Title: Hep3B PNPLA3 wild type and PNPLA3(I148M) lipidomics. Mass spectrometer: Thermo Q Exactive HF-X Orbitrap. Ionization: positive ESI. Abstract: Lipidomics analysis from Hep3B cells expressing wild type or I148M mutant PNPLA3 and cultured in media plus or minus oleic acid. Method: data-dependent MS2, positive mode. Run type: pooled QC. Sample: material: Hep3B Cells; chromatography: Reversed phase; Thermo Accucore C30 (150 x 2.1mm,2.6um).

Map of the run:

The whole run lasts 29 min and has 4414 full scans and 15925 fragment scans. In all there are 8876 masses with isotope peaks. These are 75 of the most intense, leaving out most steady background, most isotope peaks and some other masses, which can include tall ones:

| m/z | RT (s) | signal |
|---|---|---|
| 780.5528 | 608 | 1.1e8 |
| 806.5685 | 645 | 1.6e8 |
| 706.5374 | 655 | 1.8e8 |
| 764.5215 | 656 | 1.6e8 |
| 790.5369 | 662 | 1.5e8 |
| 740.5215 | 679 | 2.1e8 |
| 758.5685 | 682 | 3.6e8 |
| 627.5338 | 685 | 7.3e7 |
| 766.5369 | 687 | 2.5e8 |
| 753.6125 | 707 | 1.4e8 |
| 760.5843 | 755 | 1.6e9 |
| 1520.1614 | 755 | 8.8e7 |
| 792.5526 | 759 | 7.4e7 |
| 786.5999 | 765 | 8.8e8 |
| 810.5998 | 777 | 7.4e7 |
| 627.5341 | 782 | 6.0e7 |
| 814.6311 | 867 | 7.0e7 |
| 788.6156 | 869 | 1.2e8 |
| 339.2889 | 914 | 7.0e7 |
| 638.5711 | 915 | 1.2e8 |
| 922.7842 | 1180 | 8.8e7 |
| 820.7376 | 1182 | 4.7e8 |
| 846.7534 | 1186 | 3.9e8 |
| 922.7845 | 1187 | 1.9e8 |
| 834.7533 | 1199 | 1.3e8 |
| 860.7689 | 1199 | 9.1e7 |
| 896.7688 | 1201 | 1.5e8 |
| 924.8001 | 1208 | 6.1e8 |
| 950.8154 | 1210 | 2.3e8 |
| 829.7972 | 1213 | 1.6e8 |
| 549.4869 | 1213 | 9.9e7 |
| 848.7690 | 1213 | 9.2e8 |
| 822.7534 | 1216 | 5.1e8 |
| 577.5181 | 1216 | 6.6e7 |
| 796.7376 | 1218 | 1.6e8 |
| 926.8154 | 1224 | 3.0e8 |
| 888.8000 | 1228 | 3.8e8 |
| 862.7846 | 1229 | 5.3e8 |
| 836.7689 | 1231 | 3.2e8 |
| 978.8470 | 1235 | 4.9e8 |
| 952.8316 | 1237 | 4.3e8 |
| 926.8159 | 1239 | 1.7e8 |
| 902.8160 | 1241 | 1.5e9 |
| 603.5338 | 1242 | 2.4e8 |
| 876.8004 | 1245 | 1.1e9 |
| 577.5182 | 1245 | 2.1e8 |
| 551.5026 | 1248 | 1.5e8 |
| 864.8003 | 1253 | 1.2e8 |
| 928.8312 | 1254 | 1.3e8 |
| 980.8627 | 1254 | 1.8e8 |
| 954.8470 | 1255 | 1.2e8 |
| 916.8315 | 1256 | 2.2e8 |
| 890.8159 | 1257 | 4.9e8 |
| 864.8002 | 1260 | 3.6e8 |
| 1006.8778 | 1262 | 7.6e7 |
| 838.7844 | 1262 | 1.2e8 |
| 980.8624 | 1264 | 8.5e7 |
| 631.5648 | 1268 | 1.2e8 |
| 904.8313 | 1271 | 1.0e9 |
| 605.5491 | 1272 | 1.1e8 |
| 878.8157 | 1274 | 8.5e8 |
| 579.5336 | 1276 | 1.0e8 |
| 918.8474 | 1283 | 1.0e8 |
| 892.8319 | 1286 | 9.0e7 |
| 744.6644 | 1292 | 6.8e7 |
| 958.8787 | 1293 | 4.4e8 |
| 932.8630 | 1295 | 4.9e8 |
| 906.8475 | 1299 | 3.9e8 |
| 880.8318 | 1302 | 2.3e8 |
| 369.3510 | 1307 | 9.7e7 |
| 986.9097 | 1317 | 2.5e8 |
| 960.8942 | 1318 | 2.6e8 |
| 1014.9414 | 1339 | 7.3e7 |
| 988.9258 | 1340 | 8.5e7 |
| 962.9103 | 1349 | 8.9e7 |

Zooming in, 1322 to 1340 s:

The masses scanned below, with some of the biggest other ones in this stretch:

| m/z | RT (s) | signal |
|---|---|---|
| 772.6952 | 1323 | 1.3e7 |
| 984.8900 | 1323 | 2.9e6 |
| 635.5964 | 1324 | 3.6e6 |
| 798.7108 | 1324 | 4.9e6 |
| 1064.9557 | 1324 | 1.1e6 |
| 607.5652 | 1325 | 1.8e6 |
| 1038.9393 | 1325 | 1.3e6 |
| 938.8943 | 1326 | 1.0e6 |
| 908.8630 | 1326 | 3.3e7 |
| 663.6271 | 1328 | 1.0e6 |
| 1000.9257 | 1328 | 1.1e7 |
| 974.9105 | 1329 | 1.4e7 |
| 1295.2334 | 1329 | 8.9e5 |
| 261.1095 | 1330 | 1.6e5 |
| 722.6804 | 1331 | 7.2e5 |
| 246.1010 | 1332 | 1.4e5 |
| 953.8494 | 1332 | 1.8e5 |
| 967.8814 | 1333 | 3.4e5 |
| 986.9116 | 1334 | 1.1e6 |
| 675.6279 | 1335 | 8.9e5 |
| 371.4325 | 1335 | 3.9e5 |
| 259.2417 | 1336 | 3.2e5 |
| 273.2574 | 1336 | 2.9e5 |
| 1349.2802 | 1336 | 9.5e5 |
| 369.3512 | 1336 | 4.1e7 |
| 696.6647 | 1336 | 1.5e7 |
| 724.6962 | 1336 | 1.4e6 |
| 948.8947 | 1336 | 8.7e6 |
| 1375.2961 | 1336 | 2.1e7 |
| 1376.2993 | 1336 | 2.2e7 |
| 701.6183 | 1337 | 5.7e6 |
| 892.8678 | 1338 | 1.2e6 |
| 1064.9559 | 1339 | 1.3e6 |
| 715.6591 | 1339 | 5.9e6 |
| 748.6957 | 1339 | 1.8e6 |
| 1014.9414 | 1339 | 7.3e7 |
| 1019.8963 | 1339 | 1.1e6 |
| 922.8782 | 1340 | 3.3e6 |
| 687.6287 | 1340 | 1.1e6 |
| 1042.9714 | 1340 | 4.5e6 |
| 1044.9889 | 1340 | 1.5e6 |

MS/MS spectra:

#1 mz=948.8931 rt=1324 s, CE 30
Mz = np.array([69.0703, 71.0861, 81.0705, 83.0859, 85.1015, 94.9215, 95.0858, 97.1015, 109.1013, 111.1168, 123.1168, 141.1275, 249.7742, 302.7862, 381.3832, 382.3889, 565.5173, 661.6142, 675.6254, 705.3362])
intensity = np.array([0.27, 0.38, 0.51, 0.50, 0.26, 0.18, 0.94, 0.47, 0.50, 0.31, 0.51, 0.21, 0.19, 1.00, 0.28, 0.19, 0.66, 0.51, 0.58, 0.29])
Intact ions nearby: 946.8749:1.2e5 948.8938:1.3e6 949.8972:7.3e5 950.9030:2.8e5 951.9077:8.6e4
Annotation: Composition C60H118NO6+; not identified further. Confidence 0.99. Likely class: Glycerolipids.
Peak formulas, by exact mass:
m/z 69.0703 C5H9+
m/z 71.0861 C5H11+
m/z 81.0705 C6H9+
m/z 83.0859 C6H11+
m/z 85.1015 C6H13+
m/z 95.0858 C7H11+
m/z 97.1015 C7H13+
m/z 109.1013 C8H13+
m/z 111.1168 C8H15+
m/z 123.1168 C9H15+
m/z 141.1275 C9H17O+
m/z 661.6142 C43H81O4+

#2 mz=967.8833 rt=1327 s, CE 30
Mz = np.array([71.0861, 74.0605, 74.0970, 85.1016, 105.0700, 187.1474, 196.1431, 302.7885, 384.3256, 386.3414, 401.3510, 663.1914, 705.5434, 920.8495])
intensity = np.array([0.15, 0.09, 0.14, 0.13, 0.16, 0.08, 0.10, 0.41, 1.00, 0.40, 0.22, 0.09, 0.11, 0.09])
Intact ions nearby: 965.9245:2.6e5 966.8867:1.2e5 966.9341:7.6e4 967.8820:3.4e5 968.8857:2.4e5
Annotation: No confident match or formula.

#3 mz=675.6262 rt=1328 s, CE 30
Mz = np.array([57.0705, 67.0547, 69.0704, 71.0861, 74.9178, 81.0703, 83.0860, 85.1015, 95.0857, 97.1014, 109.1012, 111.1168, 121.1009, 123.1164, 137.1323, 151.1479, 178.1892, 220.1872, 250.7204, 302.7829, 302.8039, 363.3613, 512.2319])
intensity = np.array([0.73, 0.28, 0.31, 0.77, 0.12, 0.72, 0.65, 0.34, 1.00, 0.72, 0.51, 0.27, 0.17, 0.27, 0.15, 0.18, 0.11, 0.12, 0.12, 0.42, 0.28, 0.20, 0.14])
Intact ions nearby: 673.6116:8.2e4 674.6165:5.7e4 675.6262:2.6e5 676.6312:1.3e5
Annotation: C44H83O4+; most likely C44H84O5 as [M+H-H2O]+. No structure assigned. Confidence 0.89. Likely class: Glycerolipids.
Peak formulas, by exact mass:
m/z 57.0705 C4H9+
m/z 67.0547 C5H7+
m/z 69.0704 C5H9+
m/z 71.0861 C5H11+
m/z 81.0703 C6H9+
m/z 83.0860 C6H11+
m/z 85.1015 C6H13+
m/z 95.0857 C7H11+
m/z 97.1014 C7H13+
m/z 109.1012 C8H13+
m/z 111.1168 C8H15+
m/z 121.1009 C9H13+
m/z 123.1164 C9H15+
m/z 137.1323 C10H17+
m/z 151.1479 C11H19+

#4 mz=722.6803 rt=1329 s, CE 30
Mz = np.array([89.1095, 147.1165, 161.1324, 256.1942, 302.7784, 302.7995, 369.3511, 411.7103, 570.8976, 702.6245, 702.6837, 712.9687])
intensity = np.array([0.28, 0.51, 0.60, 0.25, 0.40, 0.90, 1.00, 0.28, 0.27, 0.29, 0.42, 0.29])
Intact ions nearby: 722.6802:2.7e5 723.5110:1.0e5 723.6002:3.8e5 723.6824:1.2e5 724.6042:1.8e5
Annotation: cholesteryl ester; CE 22:2; C49H84O2; [M+NH4]+.
Peak formulas, by exact mass:
m/z 147.1165 C11H15+
m/z 161.1324 C12H17+

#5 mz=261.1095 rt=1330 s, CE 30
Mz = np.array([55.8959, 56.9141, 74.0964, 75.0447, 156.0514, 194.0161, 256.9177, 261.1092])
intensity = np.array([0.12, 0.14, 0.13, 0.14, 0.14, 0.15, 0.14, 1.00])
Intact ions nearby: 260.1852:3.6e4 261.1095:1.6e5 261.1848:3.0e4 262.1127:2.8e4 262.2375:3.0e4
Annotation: Composition C13H18NaO4+; not identified further. Another ion of the same compound would help confirm this.

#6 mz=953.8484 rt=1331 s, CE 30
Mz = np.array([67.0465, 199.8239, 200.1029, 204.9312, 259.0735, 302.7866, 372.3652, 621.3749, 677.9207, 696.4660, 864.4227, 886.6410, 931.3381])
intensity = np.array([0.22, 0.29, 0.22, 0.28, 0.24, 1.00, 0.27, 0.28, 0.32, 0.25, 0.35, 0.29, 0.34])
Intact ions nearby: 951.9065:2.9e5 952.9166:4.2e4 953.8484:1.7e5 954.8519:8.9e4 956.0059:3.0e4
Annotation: Composition C60H114NaO6+; not identified further. Another ion of the same compound would help confirm this. Much of the strong signal is not assigned to this ion.

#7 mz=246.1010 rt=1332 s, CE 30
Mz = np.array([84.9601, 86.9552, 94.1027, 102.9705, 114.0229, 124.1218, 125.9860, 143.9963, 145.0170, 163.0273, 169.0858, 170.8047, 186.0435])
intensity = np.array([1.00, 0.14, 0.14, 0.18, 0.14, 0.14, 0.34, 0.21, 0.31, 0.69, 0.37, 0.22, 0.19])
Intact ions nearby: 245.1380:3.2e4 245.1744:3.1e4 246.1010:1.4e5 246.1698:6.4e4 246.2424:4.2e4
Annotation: Likely calcium adduct ion: CaC9H20NO4+. Confidence 0.85. The spectrum may be mixed.

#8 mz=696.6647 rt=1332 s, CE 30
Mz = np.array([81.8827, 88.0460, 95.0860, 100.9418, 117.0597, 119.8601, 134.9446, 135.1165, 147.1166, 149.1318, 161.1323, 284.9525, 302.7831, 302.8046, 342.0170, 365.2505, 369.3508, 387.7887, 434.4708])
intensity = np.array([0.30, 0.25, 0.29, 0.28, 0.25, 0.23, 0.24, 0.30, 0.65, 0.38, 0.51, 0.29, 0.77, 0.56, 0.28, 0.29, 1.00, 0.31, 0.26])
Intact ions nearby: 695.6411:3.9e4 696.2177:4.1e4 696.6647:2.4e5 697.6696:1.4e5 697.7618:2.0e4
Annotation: Level 3: CE 20:1 | C47H82O2 | [M+NH4]+.
Peak formulas, by exact mass:
m/z 95.0860 C7H11+
m/z 135.1165 C10H15+
m/z 147.1166 C11H15+
m/z 161.1323 C12H17+

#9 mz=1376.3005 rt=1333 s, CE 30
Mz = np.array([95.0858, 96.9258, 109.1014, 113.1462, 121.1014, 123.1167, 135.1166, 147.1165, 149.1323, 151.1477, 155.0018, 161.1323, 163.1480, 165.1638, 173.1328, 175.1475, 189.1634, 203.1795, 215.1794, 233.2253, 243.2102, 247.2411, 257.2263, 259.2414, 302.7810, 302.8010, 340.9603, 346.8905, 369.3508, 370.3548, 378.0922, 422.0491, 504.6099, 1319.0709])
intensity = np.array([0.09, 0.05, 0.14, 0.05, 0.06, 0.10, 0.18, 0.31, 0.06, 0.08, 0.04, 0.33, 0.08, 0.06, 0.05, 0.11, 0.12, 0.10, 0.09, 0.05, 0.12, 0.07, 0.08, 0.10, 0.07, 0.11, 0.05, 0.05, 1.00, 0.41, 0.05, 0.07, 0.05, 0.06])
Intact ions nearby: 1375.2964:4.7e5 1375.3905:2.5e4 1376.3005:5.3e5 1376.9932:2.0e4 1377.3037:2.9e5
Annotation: Unknown.

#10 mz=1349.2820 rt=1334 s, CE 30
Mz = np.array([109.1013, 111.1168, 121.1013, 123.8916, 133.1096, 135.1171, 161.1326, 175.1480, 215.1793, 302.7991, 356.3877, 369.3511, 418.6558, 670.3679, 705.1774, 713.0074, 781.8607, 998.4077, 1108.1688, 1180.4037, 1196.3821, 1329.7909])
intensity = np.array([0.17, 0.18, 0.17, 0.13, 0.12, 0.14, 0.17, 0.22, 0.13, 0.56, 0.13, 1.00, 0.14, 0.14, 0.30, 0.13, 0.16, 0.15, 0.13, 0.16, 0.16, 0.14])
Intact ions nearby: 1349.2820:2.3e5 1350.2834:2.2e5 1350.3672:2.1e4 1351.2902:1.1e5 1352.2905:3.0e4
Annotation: Unknown.

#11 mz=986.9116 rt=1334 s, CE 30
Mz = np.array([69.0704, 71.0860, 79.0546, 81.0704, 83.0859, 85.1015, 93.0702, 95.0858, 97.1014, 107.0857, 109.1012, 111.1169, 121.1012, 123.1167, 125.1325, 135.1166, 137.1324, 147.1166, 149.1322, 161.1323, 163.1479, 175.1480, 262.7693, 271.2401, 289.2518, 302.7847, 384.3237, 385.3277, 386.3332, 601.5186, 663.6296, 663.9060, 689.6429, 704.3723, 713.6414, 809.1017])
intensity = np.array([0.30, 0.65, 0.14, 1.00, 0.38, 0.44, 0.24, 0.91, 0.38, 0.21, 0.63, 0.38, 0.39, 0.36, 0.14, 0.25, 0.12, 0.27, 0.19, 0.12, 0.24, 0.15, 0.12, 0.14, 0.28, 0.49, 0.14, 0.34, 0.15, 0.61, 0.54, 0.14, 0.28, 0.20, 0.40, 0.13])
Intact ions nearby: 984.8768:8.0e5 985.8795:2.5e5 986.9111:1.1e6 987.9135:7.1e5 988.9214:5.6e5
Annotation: C63H120NO6+; most likely C63H116O6 as [M+NH4]+. No structure assigned. Confidence 0.89. Likely class: Glycerolipids. This scan alone may not settle the call.
Peak formulas, by exact mass:
m/z 69.0704 C5H9+
m/z 71.0860 C5H11+
m/z 79.0546 C6H7+
m/z 81.0704 C6H9+
m/z 83.0859 C6H11+
m/z 85.1015 C6H13+
m/z 93.0702 C7H9+
m/z 95.0858 C7H11+
m/z 97.1014 C7H13+
m/z 107.0857 C8H11+
m/z 109.1012 C8H13+
m/z 111.1169 C8H15+
m/z 121.1012 C9H13+
m/z 123.1167 C9H15+
m/z 125.1325 C9H17+
m/z 135.1166 C10H15+
m/z 137.1324 C10H17+
m/z 147.1166 C11H15+
m/z 149.1322 C11H17+
m/z 161.1323 C12H17+
m/z 163.1479 C12H19+
m/z 175.1480 C13H19+
m/z 663.6296 C43H83O4+

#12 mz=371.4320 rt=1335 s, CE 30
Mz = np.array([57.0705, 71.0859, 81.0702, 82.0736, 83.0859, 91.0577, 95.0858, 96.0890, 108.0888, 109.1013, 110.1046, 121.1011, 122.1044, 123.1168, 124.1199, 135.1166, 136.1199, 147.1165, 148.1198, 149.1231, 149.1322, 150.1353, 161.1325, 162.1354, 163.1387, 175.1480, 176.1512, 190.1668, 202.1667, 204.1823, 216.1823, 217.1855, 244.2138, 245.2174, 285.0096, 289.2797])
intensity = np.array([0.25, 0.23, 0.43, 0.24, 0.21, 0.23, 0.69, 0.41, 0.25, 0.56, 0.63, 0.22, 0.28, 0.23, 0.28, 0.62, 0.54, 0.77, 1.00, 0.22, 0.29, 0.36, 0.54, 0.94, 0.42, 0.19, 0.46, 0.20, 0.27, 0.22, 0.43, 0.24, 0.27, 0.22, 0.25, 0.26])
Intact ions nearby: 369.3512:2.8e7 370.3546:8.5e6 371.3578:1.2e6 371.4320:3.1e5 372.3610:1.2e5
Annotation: Unassigned. The spectrum may be mixed.

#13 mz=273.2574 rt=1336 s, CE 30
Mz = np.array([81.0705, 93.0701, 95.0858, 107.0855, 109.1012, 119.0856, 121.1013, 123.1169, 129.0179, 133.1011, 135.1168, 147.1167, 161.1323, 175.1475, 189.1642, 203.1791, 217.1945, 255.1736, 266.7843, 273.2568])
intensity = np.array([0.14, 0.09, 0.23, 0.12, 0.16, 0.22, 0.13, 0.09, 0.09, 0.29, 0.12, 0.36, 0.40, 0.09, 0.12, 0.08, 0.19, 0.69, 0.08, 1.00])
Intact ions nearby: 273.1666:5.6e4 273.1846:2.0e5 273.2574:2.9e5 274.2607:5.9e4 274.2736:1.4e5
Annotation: Composition C20H33+; not identified further. Confidence 1.00.
Peak formulas, by exact mass:
m/z 81.0705 C6H9+ loss of C14H24
m/z 93.0701 C7H9+ loss of C13H24
m/z 95.0858 C7H11+ loss of C13H22
m/z 107.0855 C8H11+ loss of C12H22
m/z 109.1012 C8H13+ loss of C12H20
m/z 119.0856 C9H11+ loss of C11H22
m/z 121.1013 C9H13+ loss of C11H20
m/z 123.1169 C9H15+ loss of C11H18
m/z 133.1011 C10H13+ loss of C10H20
m/z 135.1168 C10H15+ loss of C10H18
m/z 147.1167 C11H15+ loss of C9H18
m/z 161.1323 C12H17+ loss of C8H16
m/z 189.1642 C14H21+ loss of C6H12
m/z 203.1791 C15H23+ loss of C5H10
m/z 273.2568 precursor

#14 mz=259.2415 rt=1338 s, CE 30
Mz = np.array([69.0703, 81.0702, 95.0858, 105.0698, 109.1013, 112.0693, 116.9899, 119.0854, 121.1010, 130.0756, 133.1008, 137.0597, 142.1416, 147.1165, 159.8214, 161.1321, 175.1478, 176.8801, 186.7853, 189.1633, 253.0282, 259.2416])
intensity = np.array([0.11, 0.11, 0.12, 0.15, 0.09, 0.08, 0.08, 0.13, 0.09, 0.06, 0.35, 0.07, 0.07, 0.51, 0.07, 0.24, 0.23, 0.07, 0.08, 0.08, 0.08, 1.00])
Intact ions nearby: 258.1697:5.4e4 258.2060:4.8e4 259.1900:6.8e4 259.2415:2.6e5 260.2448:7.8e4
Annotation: Ion formula probably C19H31+. Confidence 0.87.
Peak formulas, by exact mass:
m/z 69.0703 C5H9+ loss of C14H22
m/z 81.0702 C6H9+ loss of C13H22
m/z 95.0858 C7H11+ loss of C12H20
m/z 105.0698 C8H9+ loss of C11H22
m/z 109.1013 C8H13+ loss of C11H18
m/z 119.0854 C9H11+ loss of C10H20
m/z 121.1010 C9H13+ loss of C10H18
m/z 133.1008 C10H13+ loss of C9H18
m/z 147.1165 C11H15+ loss of C8H16
m/z 161.1321 C12H17+ loss of C7H14
m/z 175.1478 C13H19+ loss of C6H12
m/z 189.1633 C14H21+ loss of C5H10
m/z 259.2416 precursor

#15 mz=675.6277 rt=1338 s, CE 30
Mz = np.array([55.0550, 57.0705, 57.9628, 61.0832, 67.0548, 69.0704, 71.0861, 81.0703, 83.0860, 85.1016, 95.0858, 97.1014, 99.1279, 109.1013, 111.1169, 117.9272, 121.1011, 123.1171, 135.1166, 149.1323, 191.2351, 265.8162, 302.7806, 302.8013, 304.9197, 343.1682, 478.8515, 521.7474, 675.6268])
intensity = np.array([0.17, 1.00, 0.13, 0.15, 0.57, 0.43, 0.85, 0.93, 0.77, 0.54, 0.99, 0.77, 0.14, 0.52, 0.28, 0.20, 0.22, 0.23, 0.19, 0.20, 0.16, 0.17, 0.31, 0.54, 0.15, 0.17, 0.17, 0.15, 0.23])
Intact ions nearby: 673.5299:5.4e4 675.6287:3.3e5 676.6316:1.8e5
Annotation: C44H83O4+; most likely C44H84O5 as [M+H-H2O]+. No structure assigned. Confidence 0.89. Likely class: Glycerolipids.
Peak formulas, by exact mass:
m/z 55.0550 C4H7+
m/z 57.0705 C4H9+
m/z 67.0548 C5H7+
m/z 69.0704 C5H9+
m/z 71.0861 C5H11+
m/z 81.0703 C6H9+
m/z 83.0860 C6H11+
m/z 85.1016 C6H13+
m/z 95.0858 C7H11+
m/z 97.1014 C7H13+
m/z 109.1013 C8H13+
m/z 111.1169 C8H15+
m/z 121.1011 C9H13+
m/z 123.1171 C9H15+
m/z 135.1166 C10H15+
m/z 149.1323 C11H17+
m/z 675.6268 precursor

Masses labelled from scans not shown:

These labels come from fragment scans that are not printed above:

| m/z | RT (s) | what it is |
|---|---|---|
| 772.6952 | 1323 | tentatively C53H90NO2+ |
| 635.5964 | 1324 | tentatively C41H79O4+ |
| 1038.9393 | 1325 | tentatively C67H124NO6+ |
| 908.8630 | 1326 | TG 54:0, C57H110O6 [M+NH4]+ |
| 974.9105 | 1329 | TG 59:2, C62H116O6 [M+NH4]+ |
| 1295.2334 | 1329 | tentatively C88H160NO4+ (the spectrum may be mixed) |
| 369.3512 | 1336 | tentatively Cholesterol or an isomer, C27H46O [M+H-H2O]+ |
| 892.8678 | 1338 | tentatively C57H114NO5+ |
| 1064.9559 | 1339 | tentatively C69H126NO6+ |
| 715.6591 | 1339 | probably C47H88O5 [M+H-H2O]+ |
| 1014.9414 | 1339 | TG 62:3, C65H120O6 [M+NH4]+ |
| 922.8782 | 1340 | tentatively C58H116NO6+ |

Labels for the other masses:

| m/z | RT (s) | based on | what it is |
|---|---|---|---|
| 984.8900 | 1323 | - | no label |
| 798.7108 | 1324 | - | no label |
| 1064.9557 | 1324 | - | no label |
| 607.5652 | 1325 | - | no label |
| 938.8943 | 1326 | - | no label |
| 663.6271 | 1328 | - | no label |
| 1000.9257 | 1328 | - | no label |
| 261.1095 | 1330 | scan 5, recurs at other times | probably C13H18NaO4+ (perhaps background, or a peak's tail) |
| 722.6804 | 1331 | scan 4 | CE 22:2, C49H84O2 [M+NH4]+ |
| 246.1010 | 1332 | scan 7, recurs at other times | probably a calcium adduct ion (perhaps background, or a peak's tail) |
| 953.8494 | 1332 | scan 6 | probably C60H114NaO6+ (the spectrum may be mixed) |
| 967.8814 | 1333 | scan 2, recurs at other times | no label (perhaps background, or a peak's tail) |
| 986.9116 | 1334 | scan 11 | probably C63H116O6 [M+NH4]+ |
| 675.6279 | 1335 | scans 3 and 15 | probably C44H84O5 [M+H-H2O]+ |
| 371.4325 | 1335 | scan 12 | no label |
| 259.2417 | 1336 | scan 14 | tentatively C19H31+ |
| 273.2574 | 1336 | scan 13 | C20H33+ |
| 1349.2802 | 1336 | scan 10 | no label |
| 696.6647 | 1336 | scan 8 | CE 20:1, C47H82O2 [M+NH4]+ |
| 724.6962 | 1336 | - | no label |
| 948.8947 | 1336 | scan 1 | C60H118NO6+ |
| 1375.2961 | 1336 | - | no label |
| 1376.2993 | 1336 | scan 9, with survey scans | probably an isotope peak of 1375.2961 |
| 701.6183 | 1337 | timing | probably [M+Na]+ of the molecule that gives 696.6647 (CE 20:1) |
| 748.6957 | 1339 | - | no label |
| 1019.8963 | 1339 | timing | probably [M+Na]+ of the molecule that gives 1014.9414 (TG 62:3) |
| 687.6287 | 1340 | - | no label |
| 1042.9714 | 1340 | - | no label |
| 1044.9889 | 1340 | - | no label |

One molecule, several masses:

- At 1336 s, 2 masses probably come from one molecule, CE 20:1 (C47H82O2): 696.6647 [M+NH4]+ and 701.6183 [M+Na]+.
- At 1339 s, 2 masses probably come from one molecule, TG 62:3 (C65H120O6): 1014.9414 [M+NH4]+ and 1019.8963 [M+Na]+.